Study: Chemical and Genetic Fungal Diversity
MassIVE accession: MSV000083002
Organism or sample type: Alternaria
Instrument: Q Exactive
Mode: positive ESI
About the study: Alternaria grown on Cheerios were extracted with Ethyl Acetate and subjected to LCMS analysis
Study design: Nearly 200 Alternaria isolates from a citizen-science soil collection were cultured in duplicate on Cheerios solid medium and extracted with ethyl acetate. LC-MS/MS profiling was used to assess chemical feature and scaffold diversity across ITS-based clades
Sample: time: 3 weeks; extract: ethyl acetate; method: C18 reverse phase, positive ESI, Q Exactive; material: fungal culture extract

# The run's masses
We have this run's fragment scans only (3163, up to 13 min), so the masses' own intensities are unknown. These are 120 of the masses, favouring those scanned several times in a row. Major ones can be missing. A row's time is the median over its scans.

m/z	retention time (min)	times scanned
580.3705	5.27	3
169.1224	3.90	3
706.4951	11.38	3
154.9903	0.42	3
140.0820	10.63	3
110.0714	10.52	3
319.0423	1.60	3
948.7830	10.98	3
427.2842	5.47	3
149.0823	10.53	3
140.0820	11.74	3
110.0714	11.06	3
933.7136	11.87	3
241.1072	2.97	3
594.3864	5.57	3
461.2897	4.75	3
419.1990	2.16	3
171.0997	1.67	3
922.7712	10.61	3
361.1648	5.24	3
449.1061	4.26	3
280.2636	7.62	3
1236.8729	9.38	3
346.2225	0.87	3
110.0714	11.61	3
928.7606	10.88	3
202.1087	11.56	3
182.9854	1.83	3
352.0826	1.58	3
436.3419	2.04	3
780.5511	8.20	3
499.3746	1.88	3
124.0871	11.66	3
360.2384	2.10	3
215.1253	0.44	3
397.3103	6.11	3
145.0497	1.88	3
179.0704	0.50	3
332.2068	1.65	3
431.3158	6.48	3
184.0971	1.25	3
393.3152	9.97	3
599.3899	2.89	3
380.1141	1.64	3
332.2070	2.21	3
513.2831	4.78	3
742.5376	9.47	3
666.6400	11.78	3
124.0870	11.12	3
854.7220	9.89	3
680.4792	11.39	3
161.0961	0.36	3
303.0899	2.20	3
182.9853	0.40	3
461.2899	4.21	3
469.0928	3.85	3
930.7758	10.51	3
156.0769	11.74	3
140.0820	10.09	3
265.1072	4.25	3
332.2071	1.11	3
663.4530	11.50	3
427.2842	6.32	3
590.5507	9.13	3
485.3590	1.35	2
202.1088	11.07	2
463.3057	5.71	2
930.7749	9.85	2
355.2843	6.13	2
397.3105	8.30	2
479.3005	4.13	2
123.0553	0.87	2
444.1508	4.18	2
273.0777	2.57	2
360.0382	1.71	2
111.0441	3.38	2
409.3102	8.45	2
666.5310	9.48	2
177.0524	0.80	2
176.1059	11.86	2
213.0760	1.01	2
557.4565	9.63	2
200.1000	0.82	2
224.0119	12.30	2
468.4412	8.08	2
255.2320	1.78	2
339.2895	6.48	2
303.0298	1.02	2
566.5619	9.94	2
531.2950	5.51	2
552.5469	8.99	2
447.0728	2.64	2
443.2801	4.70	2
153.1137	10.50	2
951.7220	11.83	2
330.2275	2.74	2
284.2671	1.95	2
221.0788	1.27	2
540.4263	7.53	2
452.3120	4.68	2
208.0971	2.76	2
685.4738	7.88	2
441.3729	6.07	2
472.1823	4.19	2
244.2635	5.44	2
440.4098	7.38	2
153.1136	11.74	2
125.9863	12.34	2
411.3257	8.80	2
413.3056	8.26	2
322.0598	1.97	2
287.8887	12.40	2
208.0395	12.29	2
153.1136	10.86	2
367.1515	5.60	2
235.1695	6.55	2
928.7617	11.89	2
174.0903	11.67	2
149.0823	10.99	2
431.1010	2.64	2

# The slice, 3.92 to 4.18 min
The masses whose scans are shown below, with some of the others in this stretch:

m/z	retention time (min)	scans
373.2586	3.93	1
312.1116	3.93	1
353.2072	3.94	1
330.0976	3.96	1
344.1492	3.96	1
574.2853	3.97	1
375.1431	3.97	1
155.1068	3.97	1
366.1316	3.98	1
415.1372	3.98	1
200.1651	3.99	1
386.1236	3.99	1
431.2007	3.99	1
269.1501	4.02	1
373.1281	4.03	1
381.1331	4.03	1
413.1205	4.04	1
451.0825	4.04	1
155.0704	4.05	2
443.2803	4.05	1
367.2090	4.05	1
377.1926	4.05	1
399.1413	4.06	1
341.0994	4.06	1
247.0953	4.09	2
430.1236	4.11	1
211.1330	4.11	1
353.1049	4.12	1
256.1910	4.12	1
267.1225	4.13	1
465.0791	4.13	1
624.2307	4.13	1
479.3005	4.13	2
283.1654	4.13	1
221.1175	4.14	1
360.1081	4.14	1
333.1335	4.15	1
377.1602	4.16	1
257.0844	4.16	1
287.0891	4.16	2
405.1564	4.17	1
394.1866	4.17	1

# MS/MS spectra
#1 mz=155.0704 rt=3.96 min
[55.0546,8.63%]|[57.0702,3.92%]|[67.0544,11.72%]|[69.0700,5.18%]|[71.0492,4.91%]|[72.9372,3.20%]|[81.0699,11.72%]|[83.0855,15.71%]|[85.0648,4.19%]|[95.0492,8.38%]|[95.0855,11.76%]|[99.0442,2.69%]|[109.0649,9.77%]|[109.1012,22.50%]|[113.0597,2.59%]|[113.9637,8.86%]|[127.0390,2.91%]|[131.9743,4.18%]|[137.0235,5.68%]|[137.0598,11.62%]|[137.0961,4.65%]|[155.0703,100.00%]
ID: C8H11O3+; most likely C8H10O3 as [M+H]+. No structure assigned. Confidence 0.71.
Fragment ions:
155.0703 C8H11O3+ (precursor)
137.0598 C8H9O2+
127.0390 C6H7O3+
113.0597 C6H9O2+
109.0649 C7H9O+
99.0442 C5H7O2+
95.0492 C6H7O+
85.0648 C5H9O+
83.0855 C6H11+
81.0699 C6H9+
71.0492 C4H7O+
69.0700 C5H9+
67.0544 C5H7+
57.0702 C4H9+
55.0546 C4H7+

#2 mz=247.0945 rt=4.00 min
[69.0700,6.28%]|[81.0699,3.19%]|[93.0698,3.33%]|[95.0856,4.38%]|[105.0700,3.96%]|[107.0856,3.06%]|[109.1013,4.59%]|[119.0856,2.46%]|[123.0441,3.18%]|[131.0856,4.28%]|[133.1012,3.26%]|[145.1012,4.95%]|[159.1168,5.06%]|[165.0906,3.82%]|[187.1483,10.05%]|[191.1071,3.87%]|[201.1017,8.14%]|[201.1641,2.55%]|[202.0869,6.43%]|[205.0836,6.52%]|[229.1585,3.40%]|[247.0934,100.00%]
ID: Precursor loses C2H2O to 205.0836. Low-mass fragments fit 159.1168 C12H15+, 145.1012 C11H13+, 133.1012 C10H13+, 131.0856 C10H11+, 123.0441 C7H7O2+, 119.0856 C9H11+, 109.1013 C8H13+, 107.0856 C8H11+, 105.0700 C8H9+, 95.0856 C7H11+, 93.0698 C7H9+, 81.0699 C6H9+, 69.0700 C5H9+.

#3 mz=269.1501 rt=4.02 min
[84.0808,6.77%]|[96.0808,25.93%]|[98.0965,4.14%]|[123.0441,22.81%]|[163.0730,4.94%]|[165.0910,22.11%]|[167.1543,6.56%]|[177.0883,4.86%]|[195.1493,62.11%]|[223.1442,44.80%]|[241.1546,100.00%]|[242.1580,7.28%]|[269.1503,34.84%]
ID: C13H21N2O4+; most likely C13H20N2O4 as [M+H]+. No structure assigned. Confidence 0.93.
Candidates for C13H20N2O4 [M+H]+, with the chance of each:
Gramipiperazine B, CCC(C)C1NC(=O)C2CCCC(C(=O)O)N2C1=O (25%)
CC(C)CC1NC(=O)C2CCCC(C(=O)O)N2C1=O (in silico) (3%)
not listed (72%)
Fragment ions:
269.1503 C13H21N2O4+ (precursor)
241.1546 C12H21N2O3+
223.1442 C12H19N2O2+
195.1493 C11H19N2O+
167.1543 C10H19N2+
165.0910 C10H13O2+
123.0441 C7H7O2+
98.0965 C6H12N+
96.0808 C6H10N+
84.0808 C5H10N+

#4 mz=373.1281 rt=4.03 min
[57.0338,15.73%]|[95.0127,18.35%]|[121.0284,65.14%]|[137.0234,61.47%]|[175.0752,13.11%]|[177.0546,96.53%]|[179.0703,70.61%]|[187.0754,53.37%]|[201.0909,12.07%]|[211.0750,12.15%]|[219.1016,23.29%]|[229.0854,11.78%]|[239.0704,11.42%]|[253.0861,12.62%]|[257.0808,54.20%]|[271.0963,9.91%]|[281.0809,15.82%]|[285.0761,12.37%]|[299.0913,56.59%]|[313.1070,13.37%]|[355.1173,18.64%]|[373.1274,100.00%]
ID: Tentative composition C20H21O7+. Confidence 0.70.
Fragment ions:
373.1274 C20H21O7+ (precursor)
355.1173 C20H19O6+
313.1070 C18H17O5+
299.0913 C17H15O5+
285.0761 C16H13O5+
281.0809 C17H13O4+
271.0963 C16H15O4+
257.0808 C15H13O4+
253.0861 C16H13O3+
239.0704 C15H11O3+
229.0854 C14H13O3+
219.1016 C13H15O3+
211.0750 C14H11O2+
201.0909 C13H13O2+
187.0754 C12H11O2+
179.0703 C10H11O3+
177.0546 C10H9O3+
175.0752 C11H11O2+
137.0234 C7H5O3+
121.0284 C7H5O2+
95.0127 C5H3O2+
57.0338 C3H5O+

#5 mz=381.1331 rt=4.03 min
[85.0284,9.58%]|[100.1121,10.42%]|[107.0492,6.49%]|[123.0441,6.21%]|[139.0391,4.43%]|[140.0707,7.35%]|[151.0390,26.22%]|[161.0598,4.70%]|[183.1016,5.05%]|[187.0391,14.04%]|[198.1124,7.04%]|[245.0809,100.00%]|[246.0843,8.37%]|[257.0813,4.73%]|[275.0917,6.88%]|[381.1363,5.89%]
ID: Tentative composition C22H21O6+. This scan alone may not settle the call. Confidence 0.84.
Fragment ions:
381.1363 C22H21O6+ (precursor)
275.0917 C15H15O5+
257.0813 C15H13O4+
245.0809 C14H13O4+
187.0391 C11H7O3+
183.1016 C10H15O3+
161.0598 C10H9O2+
151.0390 C8H7O3+
139.0391 C7H7O3+
123.0441 C7H7O2+
107.0492 C7H7O+
85.0284 C4H5O2+

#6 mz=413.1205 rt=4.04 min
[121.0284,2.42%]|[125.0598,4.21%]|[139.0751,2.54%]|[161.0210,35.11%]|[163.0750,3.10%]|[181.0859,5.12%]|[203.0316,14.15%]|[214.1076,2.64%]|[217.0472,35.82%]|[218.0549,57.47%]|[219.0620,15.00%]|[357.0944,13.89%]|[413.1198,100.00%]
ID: Composition C20H22NaO8+; not identified further. Confidence 0.92.
Fragment ions:
413.1198 C20H22NaO8+ (precursor)
357.0944 C17H18NaO7+
219.0620 C10H12NaO4+
218.0549 C10H11NaO4+•
217.0472 C10H10NaO4+
203.0316 C9H8NaO4+
181.0859 C10H13O3+
163.0750 C10H11O2+
161.0210 C7H6NaO3+
139.0751 C8H11O2+
125.0598 C7H9O2+
121.0284 C7H5O2+

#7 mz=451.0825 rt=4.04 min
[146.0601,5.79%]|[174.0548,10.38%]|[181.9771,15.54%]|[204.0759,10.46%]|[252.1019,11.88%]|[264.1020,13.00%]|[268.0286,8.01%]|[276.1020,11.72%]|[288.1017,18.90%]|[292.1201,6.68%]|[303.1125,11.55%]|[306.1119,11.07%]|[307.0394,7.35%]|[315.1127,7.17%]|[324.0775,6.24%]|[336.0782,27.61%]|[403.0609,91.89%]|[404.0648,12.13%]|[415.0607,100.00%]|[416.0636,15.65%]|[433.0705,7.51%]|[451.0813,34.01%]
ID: Precursor loses 2 H2O to 415.0607.

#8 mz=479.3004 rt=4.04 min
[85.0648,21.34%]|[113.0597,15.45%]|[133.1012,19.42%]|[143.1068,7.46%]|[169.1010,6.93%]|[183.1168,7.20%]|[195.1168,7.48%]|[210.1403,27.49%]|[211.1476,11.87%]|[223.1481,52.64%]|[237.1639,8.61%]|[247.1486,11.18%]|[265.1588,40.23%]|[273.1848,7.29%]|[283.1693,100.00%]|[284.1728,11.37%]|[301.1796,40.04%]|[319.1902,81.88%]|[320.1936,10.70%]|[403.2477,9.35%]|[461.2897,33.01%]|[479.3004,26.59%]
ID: C27H43O7+; most likely C27H42O7 as [M+H]+. No structure assigned. Confidence 0.99.
Fragment ions:
479.3004 C27H43O7+ (precursor)
461.2897 C27H41O6+
403.2477 C24H35O5+
319.1902 C19H27O4+
301.1796 C19H25O3+
273.1848 C18H25O2+
247.1486 C19H19+
237.1639 C18H21+
223.1481 C17H19+
211.1476 C16H19+
210.1403 C16H18+•
195.1168 C15H15+
183.1168 C14H15+
169.1010 C13H13+
143.1068 C8H15O2+
133.1012 C10H13+
113.0597 C6H9O2+
85.0648 C5H9O+

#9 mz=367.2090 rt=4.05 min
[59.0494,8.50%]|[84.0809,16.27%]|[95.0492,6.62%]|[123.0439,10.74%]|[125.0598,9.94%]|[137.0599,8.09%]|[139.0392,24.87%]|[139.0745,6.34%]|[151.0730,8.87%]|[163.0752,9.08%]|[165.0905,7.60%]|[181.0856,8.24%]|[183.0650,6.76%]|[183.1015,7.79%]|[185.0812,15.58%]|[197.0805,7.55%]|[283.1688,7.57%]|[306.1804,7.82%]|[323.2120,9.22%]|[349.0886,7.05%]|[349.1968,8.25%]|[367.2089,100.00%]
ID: Low-mass fragments fit 139.0392 C7H7O3+, 137.0599 C8H9O2+, 125.0598 C7H9O2+, 123.0439 C7H7O2+, 95.0492 C6H7O+, 84.0809 C5H10N+, 59.0494 C3H7O+. Possible markers: 84.0809 (lysine or pipecolate immonium).

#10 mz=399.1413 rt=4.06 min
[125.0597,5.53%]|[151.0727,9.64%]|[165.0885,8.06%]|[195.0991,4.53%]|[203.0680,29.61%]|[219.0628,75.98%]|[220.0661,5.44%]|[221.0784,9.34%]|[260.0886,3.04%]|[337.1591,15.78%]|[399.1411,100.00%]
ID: C20H24NaO7+; most likely C20H24O7 as [M+Na]+. No structure assigned. Confidence 0.73.
Fragment ions:
399.1411 C20H24NaO7+ (precursor)
221.0784 C10H14NaO4+
219.0628 C10H12NaO4+
203.0680 C10H12NaO3+
195.0991 C9H16NaO3+
165.0885 C8H14NaO2+
151.0727 C7H12NaO2+
125.0597 C7H9O2+

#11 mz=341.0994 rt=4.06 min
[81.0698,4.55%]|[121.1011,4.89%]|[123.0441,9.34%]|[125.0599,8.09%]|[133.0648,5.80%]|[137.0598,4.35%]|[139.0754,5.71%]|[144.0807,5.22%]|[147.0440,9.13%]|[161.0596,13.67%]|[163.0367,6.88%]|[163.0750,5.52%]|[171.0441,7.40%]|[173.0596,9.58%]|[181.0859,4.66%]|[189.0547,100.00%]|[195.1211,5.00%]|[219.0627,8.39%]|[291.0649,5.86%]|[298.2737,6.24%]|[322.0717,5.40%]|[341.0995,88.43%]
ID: Tentative composition C17H18NaO6+. Confidence 0.57.
Fragment ions:
341.0995 C17H18NaO6+ (precursor)
219.0627 C10H12NaO4+
189.0547 C11H9O3+
181.0859 C10H13O3+
173.0596 C11H9O2+
171.0441 C11H7O2+
163.0750 C10H11O2+
163.0367 C7H8NaO3+
161.0596 C10H9O2+
147.0440 C9H7O2+
139.0754 C8H11O2+
137.0598 C8H9O2+
133.0648 C9H9O+
125.0599 C7H9O2+
123.0441 C7H7O2+
121.1011 C9H13+
81.0698 C6H9+

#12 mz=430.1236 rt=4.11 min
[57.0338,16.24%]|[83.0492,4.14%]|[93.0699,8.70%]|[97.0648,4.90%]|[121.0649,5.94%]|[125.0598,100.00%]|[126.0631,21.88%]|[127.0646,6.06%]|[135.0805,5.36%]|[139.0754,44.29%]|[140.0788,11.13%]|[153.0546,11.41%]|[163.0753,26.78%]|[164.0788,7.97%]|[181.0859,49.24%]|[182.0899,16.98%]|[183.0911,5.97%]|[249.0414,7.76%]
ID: Low-mass fragments fit 153.0546 C8H9O3+, 139.0754 C8H11O2+, 135.0805 C9H11O+, 125.0598 C7H9O2+, 121.0649 C8H9O+, 93.0699 C7H9+, 57.0338 C3H5O+.

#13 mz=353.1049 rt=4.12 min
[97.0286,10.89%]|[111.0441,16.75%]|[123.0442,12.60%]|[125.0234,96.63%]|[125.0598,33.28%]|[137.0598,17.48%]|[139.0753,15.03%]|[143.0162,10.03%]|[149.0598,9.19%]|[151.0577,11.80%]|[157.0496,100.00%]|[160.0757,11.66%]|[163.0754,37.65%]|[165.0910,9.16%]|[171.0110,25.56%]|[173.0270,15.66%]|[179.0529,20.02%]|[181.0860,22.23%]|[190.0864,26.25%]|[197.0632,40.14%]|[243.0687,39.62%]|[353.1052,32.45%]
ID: Tentative composition C17H21O6S+. Confidence 0.59.
Fragment ions:
353.1052 C17H21O6S+ (precursor)
243.0687 C11H15O4S+
197.0632 C10H13O2S+
181.0860 C10H13O3+
179.0529 C10H11OS+
173.0270 C7H9O3S+
171.0110 C7H7O3S+
165.0910 C10H13O2+
163.0754 C10H11O2+
157.0496 C7H9O4+
151.0577 C9H11S+
149.0598 C9H9O2+
143.0162 C6H7O2S+
139.0753 C8H11O2+
137.0598 C8H9O2+
125.0598 C7H9O2+
125.0234 C6H5O3+
123.0442 C7H7O2+
111.0441 C6H7O2+
97.0286 C5H5O2+

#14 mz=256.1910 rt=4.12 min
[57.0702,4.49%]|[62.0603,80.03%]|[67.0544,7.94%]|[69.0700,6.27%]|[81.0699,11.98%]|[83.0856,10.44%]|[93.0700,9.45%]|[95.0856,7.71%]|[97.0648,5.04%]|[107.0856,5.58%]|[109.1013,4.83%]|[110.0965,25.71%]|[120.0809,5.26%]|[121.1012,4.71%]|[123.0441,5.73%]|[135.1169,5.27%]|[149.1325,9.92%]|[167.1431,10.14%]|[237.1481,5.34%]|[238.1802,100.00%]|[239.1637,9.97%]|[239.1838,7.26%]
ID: A weak lead: NAE 12:2;O, C14H25NO3, [M+H]+. Confidence 0.52.
Fragment ions:
239.1637 C14H23O3+
238.1802 C14H24NO2+
167.1431 C11H19O+
149.1325 C11H17+
135.1169 C10H15+
123.0441 C7H7O2+
121.1012 C9H13+
120.0809 C8H10N+
110.0965 C7H12N+
109.1013 C8H13+
107.0856 C8H11+
97.0648 C6H9O+
95.0856 C7H11+
93.0700 C7H9+
83.0856 C6H11+
81.0699 C6H9+
69.0700 C5H9+
67.0544 C5H7+
62.0603 C2H8NO+
57.0702 C4H9+

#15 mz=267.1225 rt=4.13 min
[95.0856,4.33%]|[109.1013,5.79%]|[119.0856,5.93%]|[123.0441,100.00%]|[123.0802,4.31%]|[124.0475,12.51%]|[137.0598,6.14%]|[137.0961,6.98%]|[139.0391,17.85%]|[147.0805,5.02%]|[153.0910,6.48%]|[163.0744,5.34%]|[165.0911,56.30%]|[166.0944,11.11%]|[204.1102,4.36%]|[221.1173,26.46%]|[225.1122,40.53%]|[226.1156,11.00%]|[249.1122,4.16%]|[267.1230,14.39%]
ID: Composition C14H19O5+; not identified further. Confidence 1.00.
Fragment ions:
267.1230 C14H19O5+ (precursor)
249.1122 C14H17O4+
225.1122 C12H17O4+
221.1173 C13H17O3+
165.0911 C10H13O2+
153.0910 C9H13O2+
147.0805 C10H11O+
139.0391 C7H7O3+
137.0961 C9H13O+
137.0598 C8H9O2+
123.0802 C8H11O+
123.0441 C7H7O2+
119.0856 C9H11+
109.1013 C8H13+
95.0856 C7H11+

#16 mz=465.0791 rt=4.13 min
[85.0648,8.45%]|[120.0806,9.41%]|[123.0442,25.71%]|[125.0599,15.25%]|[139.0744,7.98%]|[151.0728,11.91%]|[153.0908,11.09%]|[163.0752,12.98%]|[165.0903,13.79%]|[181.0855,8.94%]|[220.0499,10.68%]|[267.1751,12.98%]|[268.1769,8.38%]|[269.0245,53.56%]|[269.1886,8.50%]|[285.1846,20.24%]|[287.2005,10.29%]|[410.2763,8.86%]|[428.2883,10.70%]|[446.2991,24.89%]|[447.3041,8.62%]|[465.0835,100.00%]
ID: Low-mass fragments fit 125.0599 C7H9O2+, 123.0442 C7H7O2+, 120.0806 C8H10N+, 85.0648 C5H9O+. Possible markers: 120.0806 (phenylalanine immonium).

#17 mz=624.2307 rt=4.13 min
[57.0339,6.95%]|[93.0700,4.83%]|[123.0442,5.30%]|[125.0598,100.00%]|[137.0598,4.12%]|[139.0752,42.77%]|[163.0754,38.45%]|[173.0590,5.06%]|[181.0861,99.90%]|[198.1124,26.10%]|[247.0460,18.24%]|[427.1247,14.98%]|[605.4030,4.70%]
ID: Low-mass fragments fit 125.0598 C7H9O2+, 123.0442 C7H7O2+, 57.0339 C3H5O+.

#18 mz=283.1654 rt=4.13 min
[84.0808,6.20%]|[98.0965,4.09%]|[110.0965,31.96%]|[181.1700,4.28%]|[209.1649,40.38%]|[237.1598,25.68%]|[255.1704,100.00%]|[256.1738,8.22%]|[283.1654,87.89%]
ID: C14H23N2O4+; most likely C14H22N2O4 as [M+H]+. No structure assigned. Confidence 0.86.
Fragment ions:
283.1654 C14H23N2O4+ (precursor)
255.1704 C13H23N2O3+
237.1598 C13H21N2O2+
209.1649 C12H21N2O+
181.1700 C11H21N2+
110.0965 C7H12N+
98.0965 C6H12N+
84.0808 C5H10N+

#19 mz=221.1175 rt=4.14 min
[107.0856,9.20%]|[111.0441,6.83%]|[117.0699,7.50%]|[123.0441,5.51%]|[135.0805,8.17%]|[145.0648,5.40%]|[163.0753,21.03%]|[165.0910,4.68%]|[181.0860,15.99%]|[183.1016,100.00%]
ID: Tentative composition C13H17O3+. This scan alone may not settle the call. Confidence 0.82.
Candidates for C13H16O3 [M+H]+, with the chance of each:
Precocene II, COc1cc2c(cc1OC)OC(C)(C)C=C2 (12%)
not listed (88%)
Fragment ions:
183.1016 C10H15O3+
181.0860 C10H13O3+
165.0910 C10H13O2+
163.0753 C10H11O2+
145.0648 C10H9O+
135.0805 C9H11O+
123.0441 C7H7O2+
117.0699 C9H9+
111.0441 C6H7O2+
107.0856 C8H11+

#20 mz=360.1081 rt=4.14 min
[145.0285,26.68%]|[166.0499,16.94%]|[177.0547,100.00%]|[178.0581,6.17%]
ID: Composition C18H18NO7+; not identified further. Confidence 0.97.
Fragment ions:
177.0547 C10H9O3+
166.0499 C8H8NO3+
145.0285 C9H5O2+

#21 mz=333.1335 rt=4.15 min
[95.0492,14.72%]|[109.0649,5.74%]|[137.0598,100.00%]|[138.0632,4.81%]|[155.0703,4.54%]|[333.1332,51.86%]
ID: C18H21O6+; most likely C18H20O6 as [M+H]+. No structure assigned. Confidence 0.83.
Fragment ions:
333.1332 C18H21O6+ (precursor)
155.0703 C8H11O3+
137.0598 C8H9O2+
109.0649 C7H9O+
95.0492 C6H7O+

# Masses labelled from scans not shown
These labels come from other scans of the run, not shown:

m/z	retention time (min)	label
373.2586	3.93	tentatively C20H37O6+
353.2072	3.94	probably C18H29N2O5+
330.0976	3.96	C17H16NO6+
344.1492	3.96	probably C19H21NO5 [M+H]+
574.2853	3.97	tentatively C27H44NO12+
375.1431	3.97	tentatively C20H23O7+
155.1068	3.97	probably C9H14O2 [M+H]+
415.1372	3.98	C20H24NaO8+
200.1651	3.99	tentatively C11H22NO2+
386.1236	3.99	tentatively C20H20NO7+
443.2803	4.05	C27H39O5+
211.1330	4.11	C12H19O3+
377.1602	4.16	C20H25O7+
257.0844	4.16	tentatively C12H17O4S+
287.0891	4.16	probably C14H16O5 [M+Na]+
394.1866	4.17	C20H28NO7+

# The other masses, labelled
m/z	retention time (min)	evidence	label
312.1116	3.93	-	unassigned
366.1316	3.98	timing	probably [M+Na]+ of the molecule that gives 344.1492 (C19H21NO5)
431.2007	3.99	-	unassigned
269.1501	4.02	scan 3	probably C13H20N2O4 [M+H]+
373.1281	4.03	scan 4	tentatively C20H21O7+
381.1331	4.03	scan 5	tentatively C22H21O6+
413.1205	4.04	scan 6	C20H22NaO8+
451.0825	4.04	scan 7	unassigned
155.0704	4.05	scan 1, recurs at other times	probably C8H10O3 [M+H]+ (perhaps background, or a peak's tail)
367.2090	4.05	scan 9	unassigned
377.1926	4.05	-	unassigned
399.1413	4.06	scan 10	probably C20H24O7 [M+Na]+
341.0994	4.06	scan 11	tentatively C17H18NaO6+
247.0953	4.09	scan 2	unassigned
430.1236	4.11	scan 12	unassigned
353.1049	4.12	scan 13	tentatively C17H21O6S+
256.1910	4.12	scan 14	tentatively NAE 12:2;O, C14H25NO3 [M+H]+
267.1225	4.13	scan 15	C14H19O5+
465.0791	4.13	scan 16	unassigned
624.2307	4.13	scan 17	unassigned
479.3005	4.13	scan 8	probably C27H42O7 [M+H]+
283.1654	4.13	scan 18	probably C14H22N2O4 [M+H]+
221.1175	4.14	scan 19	tentatively C13H17O3+
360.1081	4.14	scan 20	C18H18NO7+
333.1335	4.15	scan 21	probably C18H20O6 [M+H]+
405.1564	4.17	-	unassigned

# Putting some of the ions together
- At 3.96 min, 2 masses probably come from one molecule, C19H21NO5: 344.1492 [M+H]+ and 366.1316 [M+Na]+.